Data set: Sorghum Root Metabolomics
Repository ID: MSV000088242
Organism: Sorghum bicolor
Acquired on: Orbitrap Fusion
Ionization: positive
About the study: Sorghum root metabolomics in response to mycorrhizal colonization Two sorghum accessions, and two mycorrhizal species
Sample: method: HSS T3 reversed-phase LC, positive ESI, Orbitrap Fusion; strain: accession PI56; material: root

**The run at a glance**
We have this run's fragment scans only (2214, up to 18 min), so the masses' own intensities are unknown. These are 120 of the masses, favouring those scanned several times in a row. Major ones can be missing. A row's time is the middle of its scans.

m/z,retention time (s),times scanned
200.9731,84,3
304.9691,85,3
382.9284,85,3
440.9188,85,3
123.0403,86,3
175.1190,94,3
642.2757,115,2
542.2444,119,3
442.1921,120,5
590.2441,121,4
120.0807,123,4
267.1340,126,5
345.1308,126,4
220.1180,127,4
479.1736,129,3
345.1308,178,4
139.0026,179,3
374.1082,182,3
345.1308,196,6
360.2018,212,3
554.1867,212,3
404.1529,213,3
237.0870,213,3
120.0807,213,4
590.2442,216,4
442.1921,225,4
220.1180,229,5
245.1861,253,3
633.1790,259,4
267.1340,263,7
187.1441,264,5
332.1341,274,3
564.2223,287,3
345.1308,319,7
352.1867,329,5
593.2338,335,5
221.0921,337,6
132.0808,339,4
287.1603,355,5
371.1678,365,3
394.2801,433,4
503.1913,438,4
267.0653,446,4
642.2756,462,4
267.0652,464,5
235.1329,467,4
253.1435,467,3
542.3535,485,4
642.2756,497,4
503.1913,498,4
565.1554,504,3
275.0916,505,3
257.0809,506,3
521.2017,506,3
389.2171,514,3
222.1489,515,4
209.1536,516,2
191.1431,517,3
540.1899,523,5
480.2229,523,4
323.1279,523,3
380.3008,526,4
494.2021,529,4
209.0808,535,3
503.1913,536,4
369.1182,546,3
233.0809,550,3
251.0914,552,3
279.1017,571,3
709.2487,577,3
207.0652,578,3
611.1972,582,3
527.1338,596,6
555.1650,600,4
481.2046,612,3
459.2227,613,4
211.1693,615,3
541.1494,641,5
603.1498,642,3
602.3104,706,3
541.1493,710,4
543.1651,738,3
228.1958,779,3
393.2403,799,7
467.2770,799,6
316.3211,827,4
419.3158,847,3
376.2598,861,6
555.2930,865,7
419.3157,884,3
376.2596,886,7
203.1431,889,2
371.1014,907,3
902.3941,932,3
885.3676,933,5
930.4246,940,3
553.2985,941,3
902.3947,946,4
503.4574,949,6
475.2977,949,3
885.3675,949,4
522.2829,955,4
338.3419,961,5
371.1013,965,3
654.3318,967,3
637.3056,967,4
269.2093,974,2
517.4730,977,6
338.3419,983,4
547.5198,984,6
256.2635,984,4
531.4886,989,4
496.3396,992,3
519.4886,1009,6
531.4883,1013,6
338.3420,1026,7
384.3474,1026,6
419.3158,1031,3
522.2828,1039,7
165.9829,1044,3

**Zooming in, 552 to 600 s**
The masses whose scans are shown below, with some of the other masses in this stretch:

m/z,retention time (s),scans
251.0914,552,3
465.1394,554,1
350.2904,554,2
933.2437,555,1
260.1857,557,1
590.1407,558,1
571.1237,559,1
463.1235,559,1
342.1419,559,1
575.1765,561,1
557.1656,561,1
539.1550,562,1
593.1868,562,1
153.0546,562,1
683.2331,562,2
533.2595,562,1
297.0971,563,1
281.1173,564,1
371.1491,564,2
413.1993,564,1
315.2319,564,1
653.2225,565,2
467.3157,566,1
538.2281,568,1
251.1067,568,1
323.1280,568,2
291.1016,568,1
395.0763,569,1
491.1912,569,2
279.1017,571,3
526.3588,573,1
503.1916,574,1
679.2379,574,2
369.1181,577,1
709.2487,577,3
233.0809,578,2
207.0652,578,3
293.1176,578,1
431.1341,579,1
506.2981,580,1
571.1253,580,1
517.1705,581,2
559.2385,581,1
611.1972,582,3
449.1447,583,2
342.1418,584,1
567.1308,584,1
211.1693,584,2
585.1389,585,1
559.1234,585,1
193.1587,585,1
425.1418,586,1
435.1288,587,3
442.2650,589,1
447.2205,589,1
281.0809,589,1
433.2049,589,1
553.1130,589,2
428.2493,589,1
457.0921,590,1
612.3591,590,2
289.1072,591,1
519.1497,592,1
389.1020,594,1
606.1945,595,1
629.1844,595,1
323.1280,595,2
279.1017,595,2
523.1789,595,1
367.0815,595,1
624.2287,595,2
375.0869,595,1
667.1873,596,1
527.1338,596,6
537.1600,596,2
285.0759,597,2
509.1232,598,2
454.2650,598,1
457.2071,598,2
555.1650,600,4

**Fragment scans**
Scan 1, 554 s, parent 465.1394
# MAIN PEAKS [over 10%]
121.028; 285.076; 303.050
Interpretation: C22H25O11+; most likely C22H24O11 as [M+H]+. No structure assigned. Estimated probability 0.91.
Annotated peaks:
  121.028: C7H5O2+
  285.076: C16H13O5+ loss of C6H12O6
  303.050: C15H11O7+ loss of C7H14O4

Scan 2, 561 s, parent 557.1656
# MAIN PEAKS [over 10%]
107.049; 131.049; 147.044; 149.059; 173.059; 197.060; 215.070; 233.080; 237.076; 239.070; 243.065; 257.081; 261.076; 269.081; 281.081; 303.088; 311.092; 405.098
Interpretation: Ion formula probably C28H29O12+. Estimated probability 0.82.
Annotated peaks:
  107.049: C7H7O+
  131.049: C9H7O+
  147.044: C9H7O2+
  149.059: C9H9O2+
  173.059: C11H9O2+
  197.060: C13H9O2+
  215.070: C13H11O3+
  233.080: C13H13O4+
  237.076: C12H13O5+
  239.070: C15H11O3+
  243.065: C14H11O4+
  261.076: C14H13O5+
  269.081: C16H13O4+

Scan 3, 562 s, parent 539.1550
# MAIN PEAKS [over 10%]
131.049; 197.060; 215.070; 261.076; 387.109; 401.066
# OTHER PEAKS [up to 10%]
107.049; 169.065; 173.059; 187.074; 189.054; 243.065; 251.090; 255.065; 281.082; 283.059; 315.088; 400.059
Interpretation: Ion formula probably C28H27O11+. Estimated probability 0.59.
Annotated peaks:
  107.049: C7H7O+
  131.049: C9H7O+
  169.065: C12H9O+
  173.059: C11H9O2+
  189.054: C11H9O3+
  197.060: C13H9O2+
  215.070: C13H11O3+
  243.065: C14H11O4+
  255.065: C15H11O4+
  261.076: C14H13O5+

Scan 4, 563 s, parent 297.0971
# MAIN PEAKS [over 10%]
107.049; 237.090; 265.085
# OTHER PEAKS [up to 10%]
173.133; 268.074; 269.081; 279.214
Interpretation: Ion formula probably C14H17O7+. Another ion of the same compound would help confirm this. Estimated probability 0.83.
Annotated peaks:
  107.049: C7H7O+ loss of C7H10O6

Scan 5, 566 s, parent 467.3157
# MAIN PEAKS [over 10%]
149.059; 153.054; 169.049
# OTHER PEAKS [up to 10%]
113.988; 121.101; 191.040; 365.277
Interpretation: The ion is C30H43O4+. This scan alone may not settle the call. Estimated probability 0.97.
Annotated peaks:
  121.101: C9H13+
  149.059: C9H9O2+
  153.054: C8H9O3+
  169.049: C8H9O4+

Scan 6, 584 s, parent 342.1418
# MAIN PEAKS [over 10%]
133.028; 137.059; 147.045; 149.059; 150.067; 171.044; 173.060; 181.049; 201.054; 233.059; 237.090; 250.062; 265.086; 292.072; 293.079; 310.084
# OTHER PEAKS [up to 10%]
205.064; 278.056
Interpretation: Ion formula probably C20H21O5+. What was isolated is the M+1 isotope of that ion. Estimated probability 0.81.

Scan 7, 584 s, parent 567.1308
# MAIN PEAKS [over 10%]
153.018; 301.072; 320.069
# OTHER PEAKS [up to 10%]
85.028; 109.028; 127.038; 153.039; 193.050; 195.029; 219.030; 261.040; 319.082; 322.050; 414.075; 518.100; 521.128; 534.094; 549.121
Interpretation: Formula candidates: C33H19N4O6+, score 0.17.

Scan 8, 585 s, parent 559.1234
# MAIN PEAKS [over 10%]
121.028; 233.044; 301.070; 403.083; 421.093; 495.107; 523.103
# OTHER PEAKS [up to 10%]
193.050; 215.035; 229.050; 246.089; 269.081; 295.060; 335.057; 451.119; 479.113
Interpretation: Ion formula probably C30H23O11+. Estimated probability 0.79.
Annotated peaks:
  121.028: C7H5O2+
  193.050: C10H9O4+
  233.044: C12H9O5+
  269.081: C16H13O4+
  295.060: C17H11O5+
  301.070: C16H13O6+
  495.107: C29H19O8+ loss of CH2O2 + H2O

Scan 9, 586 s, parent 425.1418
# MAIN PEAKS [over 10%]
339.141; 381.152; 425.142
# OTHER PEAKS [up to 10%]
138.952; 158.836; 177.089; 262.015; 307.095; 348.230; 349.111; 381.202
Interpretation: C18H26NaO10+; most likely C18H26O10 as [M+Na]+. No structure assigned. Estimated probability 0.97.
Annotated peaks:
  177.089: C9H14NaO2+
  349.111: C14H21O10+ loss of C4H5Na
  381.152: C17H26NaO8+ loss of CO2
  425.142: C18H26NaO10+ precursor

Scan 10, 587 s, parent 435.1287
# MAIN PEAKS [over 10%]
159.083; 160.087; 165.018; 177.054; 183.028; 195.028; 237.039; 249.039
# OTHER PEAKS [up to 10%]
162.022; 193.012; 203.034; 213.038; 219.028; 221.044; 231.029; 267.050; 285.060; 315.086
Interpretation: C21H23O10+; most likely C21H22O10 as [M+H]+. No structure assigned. Estimated probability 0.92.
Annotated peaks:
  160.087: C11H12O+•
  165.018: C8H5O4+
  177.054: C10H9O3+
  183.028: C8H7O5+
  193.012: C9H5O5+
  195.028: C9H7O5+
  203.034: C11H7O4+
  213.038: C9H9O6+
  219.028: C11H7O5+
  221.044: C11H9O5+
  231.029: C12H7O5+
  237.039: C11H9O6+ loss of C10H14O4
  249.039: C12H9O6+ loss of C9H14O4
  285.060: C12H13O8+ loss of C9H10O2

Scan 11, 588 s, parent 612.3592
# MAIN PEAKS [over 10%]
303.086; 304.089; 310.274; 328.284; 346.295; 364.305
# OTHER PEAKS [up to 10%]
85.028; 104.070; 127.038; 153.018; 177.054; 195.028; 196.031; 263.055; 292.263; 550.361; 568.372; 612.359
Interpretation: C28H54NO13+; most likely C28H53NO13 as [M+H]+. No structure assigned. Estimated probability 0.83.
Annotated peaks:
  85.028: C4H5O2+
  104.070: C4H10NO2+
  127.038: C6H7O3+
  153.018: C7H5O4+
  177.054: C10H9O3+
  195.028: C9H7O5+
  292.263: C19H34NO+
  303.086: C16H15O6+
  310.274: C19H36NO2+
  328.284: C19H38NO3+
  346.295: C19H40NO4+
  364.305: C19H42NO5+
  612.359: C28H54NO13+ precursor

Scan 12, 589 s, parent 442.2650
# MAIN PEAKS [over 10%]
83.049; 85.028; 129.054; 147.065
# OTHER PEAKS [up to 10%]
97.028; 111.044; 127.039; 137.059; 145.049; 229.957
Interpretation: C19H40NO10+; most likely C19H36O10 as [M+NH4]+. No structure assigned. Estimated probability 0.99. Class: Fatty Acyls.
Annotated peaks:
  83.049: C5H7O+
  85.028: C4H5O2+
  97.028: C5H5O2+
  111.044: C6H7O2+
  127.039: C6H7O3+
  129.054: C6H9O3+
  137.059: C8H9O2+
  145.049: C6H9O4+
  147.065: C6H11O4+

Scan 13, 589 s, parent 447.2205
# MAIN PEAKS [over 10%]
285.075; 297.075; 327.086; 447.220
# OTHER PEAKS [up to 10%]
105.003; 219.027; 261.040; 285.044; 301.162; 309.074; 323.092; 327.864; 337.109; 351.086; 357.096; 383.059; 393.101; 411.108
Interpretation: Appears at about the same time as scan 12, and together they fit one molecule, C19H36O10, as [M+NH4]+ there and [M+Na]+ here. That would make the ion C19H36NaO10+.

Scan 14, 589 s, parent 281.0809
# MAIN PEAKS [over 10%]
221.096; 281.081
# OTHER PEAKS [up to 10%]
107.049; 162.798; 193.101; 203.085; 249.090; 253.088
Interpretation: Ion formula probably C17H13O4+. Estimated probability 0.73.
Annotated peaks:
  107.049: C7H7O+ loss of C10H6O3
  193.101: C15H13+ loss of C2O4
  203.085: C16H11+ loss of CH2O4
  281.081: C17H13O4+ precursor

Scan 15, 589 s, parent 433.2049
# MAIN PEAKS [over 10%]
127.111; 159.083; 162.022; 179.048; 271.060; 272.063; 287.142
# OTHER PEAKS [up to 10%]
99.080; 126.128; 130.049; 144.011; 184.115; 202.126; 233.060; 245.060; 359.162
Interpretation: The ion is C18H34NaO10+. Another ion of the same compound would help confirm this. Much of the strong signal is not assigned to this ion.

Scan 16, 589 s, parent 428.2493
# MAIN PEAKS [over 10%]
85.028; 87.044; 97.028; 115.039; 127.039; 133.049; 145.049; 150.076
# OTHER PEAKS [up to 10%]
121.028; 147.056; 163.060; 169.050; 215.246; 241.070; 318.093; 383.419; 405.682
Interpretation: C18H38NO10+; most likely C18H34O10 as [M+NH4]+. No structure assigned. Estimated probability 0.97. Class: Fatty Acyls.
Annotated peaks:
  85.028: C4H5O2+
  87.044: C4H7O2+
  97.028: C5H5O2+
  115.039: C5H7O3+
  121.028: C7H5O2+
  127.039: C6H7O3+
  133.049: C5H9O4+
  145.049: C6H9O4+
  150.076: C5H12NO4+
  163.060: C6H11O5+
  169.050: C8H9O4+

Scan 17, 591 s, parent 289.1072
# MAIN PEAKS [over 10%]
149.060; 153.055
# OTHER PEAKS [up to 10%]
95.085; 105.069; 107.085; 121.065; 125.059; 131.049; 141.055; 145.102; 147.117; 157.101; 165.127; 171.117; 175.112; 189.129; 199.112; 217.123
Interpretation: C16H17O5+; most likely C16H16O5 as [M+H]+. No structure assigned. Estimated probability 0.83.
Annotated peaks:
  121.065: C8H9O+ loss of C8H8O4
  125.059: C7H9O2+ loss of C9H8O3
  149.060: C9H9O2+ loss of C7H8O3
  153.055: C8H9O3+ loss of C8H8O2
  175.112: C12H15O+ loss of C4H2O4
  199.112: C14H15O+ loss of C2H2O4

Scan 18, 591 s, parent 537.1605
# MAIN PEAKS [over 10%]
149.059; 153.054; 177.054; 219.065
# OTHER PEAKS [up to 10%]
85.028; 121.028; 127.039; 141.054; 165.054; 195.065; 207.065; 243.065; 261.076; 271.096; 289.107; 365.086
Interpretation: C25H29O13+; most likely C25H28O13 as [M+H]+. No structure assigned. Estimated probability 0.94.
Annotated peaks:
  141.054: C7H9O3+
  149.059: C9H9O2+
  153.054: C8H9O3+
  177.054: C10H9O3+
  219.065: C12H11O4+
  261.076: C14H13O5+
  365.086: C17H17O9+ loss of C8H12O4

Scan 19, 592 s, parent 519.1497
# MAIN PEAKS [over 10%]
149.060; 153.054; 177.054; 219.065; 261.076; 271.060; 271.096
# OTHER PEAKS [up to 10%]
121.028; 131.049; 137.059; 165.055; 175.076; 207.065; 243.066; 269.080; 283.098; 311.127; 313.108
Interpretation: Ion formula probably C25H27O12+. Estimated probability 0.79.
Possible structures for C25H26O12 [M+H]+ (probability):
  6'-Malonyl-3-Glu Medicarpin (NMR), COc1ccc2c(c1)OC1c3ccc(OC4OC(COC(=O)CC(=O)O)C(O)C(O)C4O)cc3OCC21 (17%)
  none of these (83%)
Annotated peaks:
  131.049: C9H7O+
  137.059: C8H9O2+
  149.060: C9H9O2+
  153.054: C8H9O3+
  165.055: C9H9O3+
  177.054: C10H9O3+
  219.065: C12H11O4+
  261.076: C14H13O5+
  269.080: C16H13O4+
  271.060: C15H11O5+
  271.096: C16H15O4+
  311.127: C19H19O4+

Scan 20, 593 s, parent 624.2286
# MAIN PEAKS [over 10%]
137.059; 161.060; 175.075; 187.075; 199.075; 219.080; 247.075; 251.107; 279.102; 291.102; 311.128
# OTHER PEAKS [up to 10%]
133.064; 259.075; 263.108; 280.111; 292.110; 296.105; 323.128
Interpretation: C29H38NO14+; most likely C29H34O14 as [M+NH4]+. No structure assigned. Estimated probability 0.91. Class: 2-arylbenzofuran flavonoids.
Possible structures for C29H34O14 [M+NH4]+ (probability):
  COc1cc(C2Oc3c(OC)cc(C=CCOC4OC(COC(=O)CC(=O)O)C(O)C(O)C4O)cc3C2CO)ccc1O (in silico) (10%)
  none of these (90%)
Annotated peaks:
  133.064: C9H9O+
  137.059: C8H9O2+
  161.060: C10H9O2+
  175.075: C11H11O2+
  187.075: C12H11O2+
  199.075: C13H11O2+
  219.080: C16H11O+
  247.075: C17H11O2+
  251.107: C17H15O2+
  259.075: C18H11O2+
  280.111: C21H14N+
  292.110: C22H14N+

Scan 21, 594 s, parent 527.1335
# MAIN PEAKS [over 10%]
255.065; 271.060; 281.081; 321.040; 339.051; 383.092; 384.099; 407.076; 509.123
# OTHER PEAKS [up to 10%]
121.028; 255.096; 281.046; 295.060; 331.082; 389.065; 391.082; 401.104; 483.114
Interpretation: C30H23O9+; most likely C30H22O9 as [M+H]+. No structure assigned. Estimated probability 0.70.
Annotated peaks:
  121.028: C7H5O2+
  255.065: C15H11O4+
  271.060: C15H11O5+
  281.081: C17H13O4+
  295.060: C17H11O5+
  384.099: C24H16O5+•
  389.065: C22H13O7+ loss of C8H10O2

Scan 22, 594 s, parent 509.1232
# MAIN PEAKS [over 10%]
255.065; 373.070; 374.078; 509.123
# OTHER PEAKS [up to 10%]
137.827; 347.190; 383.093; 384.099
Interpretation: Ion formula probably C30H21O8+. Another ion of the same compound would help confirm this. Estimated probability 0.79.
Annotated peaks:
  255.065: C15H11O4+
  373.070: C22H13O6+ loss of C8H8O2
  374.078: C22H14O6+•
  509.123: C30H21O8+ precursor

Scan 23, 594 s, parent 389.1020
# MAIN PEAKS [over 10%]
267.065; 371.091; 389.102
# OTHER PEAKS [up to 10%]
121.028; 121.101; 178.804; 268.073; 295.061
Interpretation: C23H17O6+; most likely C23H16O6 as [M+H]+. No structure assigned. Estimated probability 0.89.
Possible structures for C23H16O6 [M+H]+ (probability):
  O=C1CC2(O)c3ccccc3OC3c4cccc(O)c4-c4c(O)cc(O)c1c4C32 (5%)
  ohioensin F, O=C1CC2(O)c3ccccc3OC3c4cc(O)ccc4-c4c(O)cc(O)c1c4C32 (4%)
  O=C1CCCC2=C1C(c1ccc(C(=O)O)cc1)c1c(c3ccccc3oc1=O)O2 (4%)
  none of these (87%)
Annotated peaks:
  121.028: C7H5O2+
  267.065: C16H11O4+ loss of C7H6O2
  371.091: C23H15O5+ loss of H2O
  389.102: C23H17O6+ precursor

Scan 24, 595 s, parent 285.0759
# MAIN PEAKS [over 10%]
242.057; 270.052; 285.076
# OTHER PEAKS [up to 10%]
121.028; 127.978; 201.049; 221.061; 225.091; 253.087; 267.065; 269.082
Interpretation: Tentatively Acacetin, COc1ccc(-c2cc(=O)c3c(O)cc(O)cc3o2)cc1 or a related isomer (C16H12O5, [M+H]+). Estimated probability 0.51.
Possible structures for C16H12O5 [M+H]+ (probability):
  Acacetin, COc1ccc(-c2cc(=O)c3c(O)cc(O)cc3o2)cc1 (20%)
  Genkwanin, COc1cc(O)c2c(=O)cc(-c3ccc(O)cc3)oc2c1 (8%)
  none of these (72%)
Annotated peaks:
  121.028: C7H5O2+ loss of C9H8O3
  242.057: C14H10O4+•
  267.065: C16H11O4+ loss of H2O
  270.052: C15H10O5+•
  285.076: C16H13O5+ precursor

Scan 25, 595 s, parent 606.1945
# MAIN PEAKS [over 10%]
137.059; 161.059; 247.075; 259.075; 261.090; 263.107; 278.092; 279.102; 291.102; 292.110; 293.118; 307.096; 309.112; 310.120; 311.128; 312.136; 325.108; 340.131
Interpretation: Fragments with one fitting formula: 137.059 C8H9O2+.

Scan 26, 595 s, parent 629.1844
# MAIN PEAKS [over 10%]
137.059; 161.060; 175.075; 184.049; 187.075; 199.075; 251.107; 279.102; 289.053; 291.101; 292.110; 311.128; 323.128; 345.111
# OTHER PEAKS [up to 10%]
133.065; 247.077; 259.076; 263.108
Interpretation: Elutes with scan 20, and together they fit one molecule, C29H34O14, as [M+NH4]+ there and [M+Na]+ here. So this ion is probably C29H34NaO14+.
Possible structures for C29H34O14 [M+Na]+ (probability):
  COc1cc(C2Oc3c(OC)cc(C=CCOC4OC(COC(=O)CC(=O)O)C(O)C(O)C4O)cc3C2CO)ccc1O (in silico) (14%)
  none of these (86%)
Annotated peaks:
  133.065: C9H9O+
  137.059: C8H9O2+
  161.060: C10H9O2+
  175.075: C11H11O2+
  184.049: C10H9NaO2+•
  187.075: C12H11O2+
  199.075: C13H11O2+
  291.101: C19H15O3+
  345.111: C22H17O4+

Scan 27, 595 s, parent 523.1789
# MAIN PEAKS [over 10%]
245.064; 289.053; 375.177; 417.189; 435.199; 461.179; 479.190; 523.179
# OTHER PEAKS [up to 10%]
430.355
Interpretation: The ion is C23H32NaO12+.

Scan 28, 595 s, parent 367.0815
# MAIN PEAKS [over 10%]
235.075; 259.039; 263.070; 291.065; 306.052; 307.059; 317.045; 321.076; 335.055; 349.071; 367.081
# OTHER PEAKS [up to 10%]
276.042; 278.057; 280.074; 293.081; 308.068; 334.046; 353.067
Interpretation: C20H15O7+; most likely C20H14O7 as [M+H]+. No structure assigned. Estimated probability 0.90.
Annotated peaks:
  235.075: C16H11O2+ loss of C4H4O5
  263.070: C17H11O3+ loss of C3H4O4
  291.065: C18H11O4+ loss of C2H4O3
  293.081: C18H13O4+ loss of C2H2O3
  306.052: C18H10O5+•
  307.059: C18H11O5+ loss of C2H4O2
  321.076: C19H13O5+ loss of CH2O2
  335.055: C19H11O6+ loss of CH4O
  367.081: C20H15O7+ precursor

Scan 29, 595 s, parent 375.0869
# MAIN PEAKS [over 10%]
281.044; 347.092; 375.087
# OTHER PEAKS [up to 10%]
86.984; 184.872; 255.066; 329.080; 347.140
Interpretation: Neutral losses: CO to 347.092.

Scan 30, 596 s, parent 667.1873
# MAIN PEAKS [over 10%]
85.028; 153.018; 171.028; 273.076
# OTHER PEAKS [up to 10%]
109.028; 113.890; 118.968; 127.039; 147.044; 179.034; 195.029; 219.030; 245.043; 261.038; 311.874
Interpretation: Tentatively 6''-O-Malonylnaringin, CC1OC(OC2C(Oc3cc(O)c4c(c3)OC(c3ccc(O)cc3)CC4=O)OC(COC(=O)CC(=O)O)C(O)C2O)C(O)C(O)C1O or a related isomer (C30H34O17, [M+H]+). Estimated probability 0.54.
Annotated peaks:
  85.028: C4H5O2+
  127.039: C6H7O3+
  153.018: C7H5O4+
  171.028: C7H7O5+
  273.076: C15H13O5+

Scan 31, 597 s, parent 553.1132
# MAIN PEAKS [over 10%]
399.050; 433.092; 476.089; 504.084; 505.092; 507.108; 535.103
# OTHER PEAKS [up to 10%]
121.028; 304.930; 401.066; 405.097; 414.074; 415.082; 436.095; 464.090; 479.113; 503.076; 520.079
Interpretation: C31H21O10+; most likely C31H20O10 as [M+H]+. No structure assigned.

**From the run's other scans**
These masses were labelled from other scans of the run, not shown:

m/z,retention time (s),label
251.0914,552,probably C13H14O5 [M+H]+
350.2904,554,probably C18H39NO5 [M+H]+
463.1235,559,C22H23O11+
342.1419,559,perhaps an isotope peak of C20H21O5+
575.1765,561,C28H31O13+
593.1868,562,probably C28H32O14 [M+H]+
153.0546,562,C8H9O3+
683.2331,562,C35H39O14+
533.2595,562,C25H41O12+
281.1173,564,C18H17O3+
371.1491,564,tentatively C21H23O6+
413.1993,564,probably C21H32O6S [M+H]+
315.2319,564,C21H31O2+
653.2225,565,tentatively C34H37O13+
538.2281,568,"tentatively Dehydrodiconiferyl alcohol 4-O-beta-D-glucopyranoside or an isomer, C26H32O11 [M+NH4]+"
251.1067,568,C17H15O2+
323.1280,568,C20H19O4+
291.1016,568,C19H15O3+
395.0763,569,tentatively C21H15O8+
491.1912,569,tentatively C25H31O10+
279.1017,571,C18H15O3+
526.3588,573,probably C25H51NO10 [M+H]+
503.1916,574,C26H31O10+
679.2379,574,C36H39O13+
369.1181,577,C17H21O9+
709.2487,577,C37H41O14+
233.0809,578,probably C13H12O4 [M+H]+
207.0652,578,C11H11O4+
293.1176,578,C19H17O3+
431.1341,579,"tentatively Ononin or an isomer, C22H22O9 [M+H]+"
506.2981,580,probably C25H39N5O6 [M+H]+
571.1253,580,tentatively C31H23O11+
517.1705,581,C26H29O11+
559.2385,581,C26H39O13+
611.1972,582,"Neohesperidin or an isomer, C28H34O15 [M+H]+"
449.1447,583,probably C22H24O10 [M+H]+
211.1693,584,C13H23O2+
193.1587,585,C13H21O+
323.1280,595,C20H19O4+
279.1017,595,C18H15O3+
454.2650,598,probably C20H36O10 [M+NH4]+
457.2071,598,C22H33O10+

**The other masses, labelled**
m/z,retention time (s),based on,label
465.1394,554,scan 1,probably C22H24O11 [M+H]+
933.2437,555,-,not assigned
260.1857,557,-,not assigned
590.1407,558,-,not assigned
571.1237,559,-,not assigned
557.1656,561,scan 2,tentatively C28H29O12+
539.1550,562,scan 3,tentatively C28H27O11+
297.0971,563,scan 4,tentatively C14H17O7+
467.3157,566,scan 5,probably C30H43O4+
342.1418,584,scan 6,perhaps an isotope peak of C20H21O5+
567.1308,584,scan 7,not assigned
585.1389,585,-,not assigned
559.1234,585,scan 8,tentatively C30H23O11+
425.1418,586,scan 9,probably C18H26O10 [M+Na]+
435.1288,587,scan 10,probably C21H22O10 [M+H]+
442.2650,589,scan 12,probably C19H36O10 [M+NH4]+
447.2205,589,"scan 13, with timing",probably [M+Na]+ of the molecule that gives 442.2650 (C19H36O10)
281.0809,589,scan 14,tentatively C17H13O4+
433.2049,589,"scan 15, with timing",probably [M+Na]+ of the molecule that gives 428.2493 (C18H34O10)
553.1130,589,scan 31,probably C31H20O10 [M+H]+
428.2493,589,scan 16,probably C18H34O10 [M+NH4]+
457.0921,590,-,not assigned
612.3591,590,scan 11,probably C28H53NO13 [M+H]+
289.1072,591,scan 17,probably C16H16O5 [M+H]+
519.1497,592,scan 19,tentatively C25H27O12+
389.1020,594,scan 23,probably C23H16O6 [M+H]+
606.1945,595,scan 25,not assigned
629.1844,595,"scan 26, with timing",probably [M+Na]+ of the molecule that gives 624.2287 (C29H34O14)
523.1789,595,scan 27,probably C23H32NaO12+
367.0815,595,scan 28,probably C20H14O7 [M+H]+
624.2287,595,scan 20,probably C29H34O14 [M+NH4]+
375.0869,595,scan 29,not assigned
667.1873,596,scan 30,"tentatively 6''-O-Malonylnaringin or an isomer, C30H34O17 [M+H]+"
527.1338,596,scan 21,probably C30H22O9 [M+H]+
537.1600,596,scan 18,probably C25H28O13 [M+H]+
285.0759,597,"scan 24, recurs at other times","tentatively Acacetin or an isomer, C16H12O5 [M+H]+ (perhaps background, or a peak's tail)"
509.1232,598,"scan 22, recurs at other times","tentatively C30H21O8+ (perhaps background, or a peak's tail)"
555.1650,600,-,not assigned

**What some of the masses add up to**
- At 589 s, 2 masses probably come from one molecule, C19H36O10: 442.2650 [M+NH4]+ and 447.2205 [M+Na]+.
- At 589 s, 2 masses probably come from one molecule, C18H34O10: 428.2493 [M+NH4]+ and 433.2049 [M+Na]+.
- At 595 s, 2 masses probably come from one molecule, C29H34O14: 624.2287 [M+NH4]+ and 629.1844 [M+Na]+.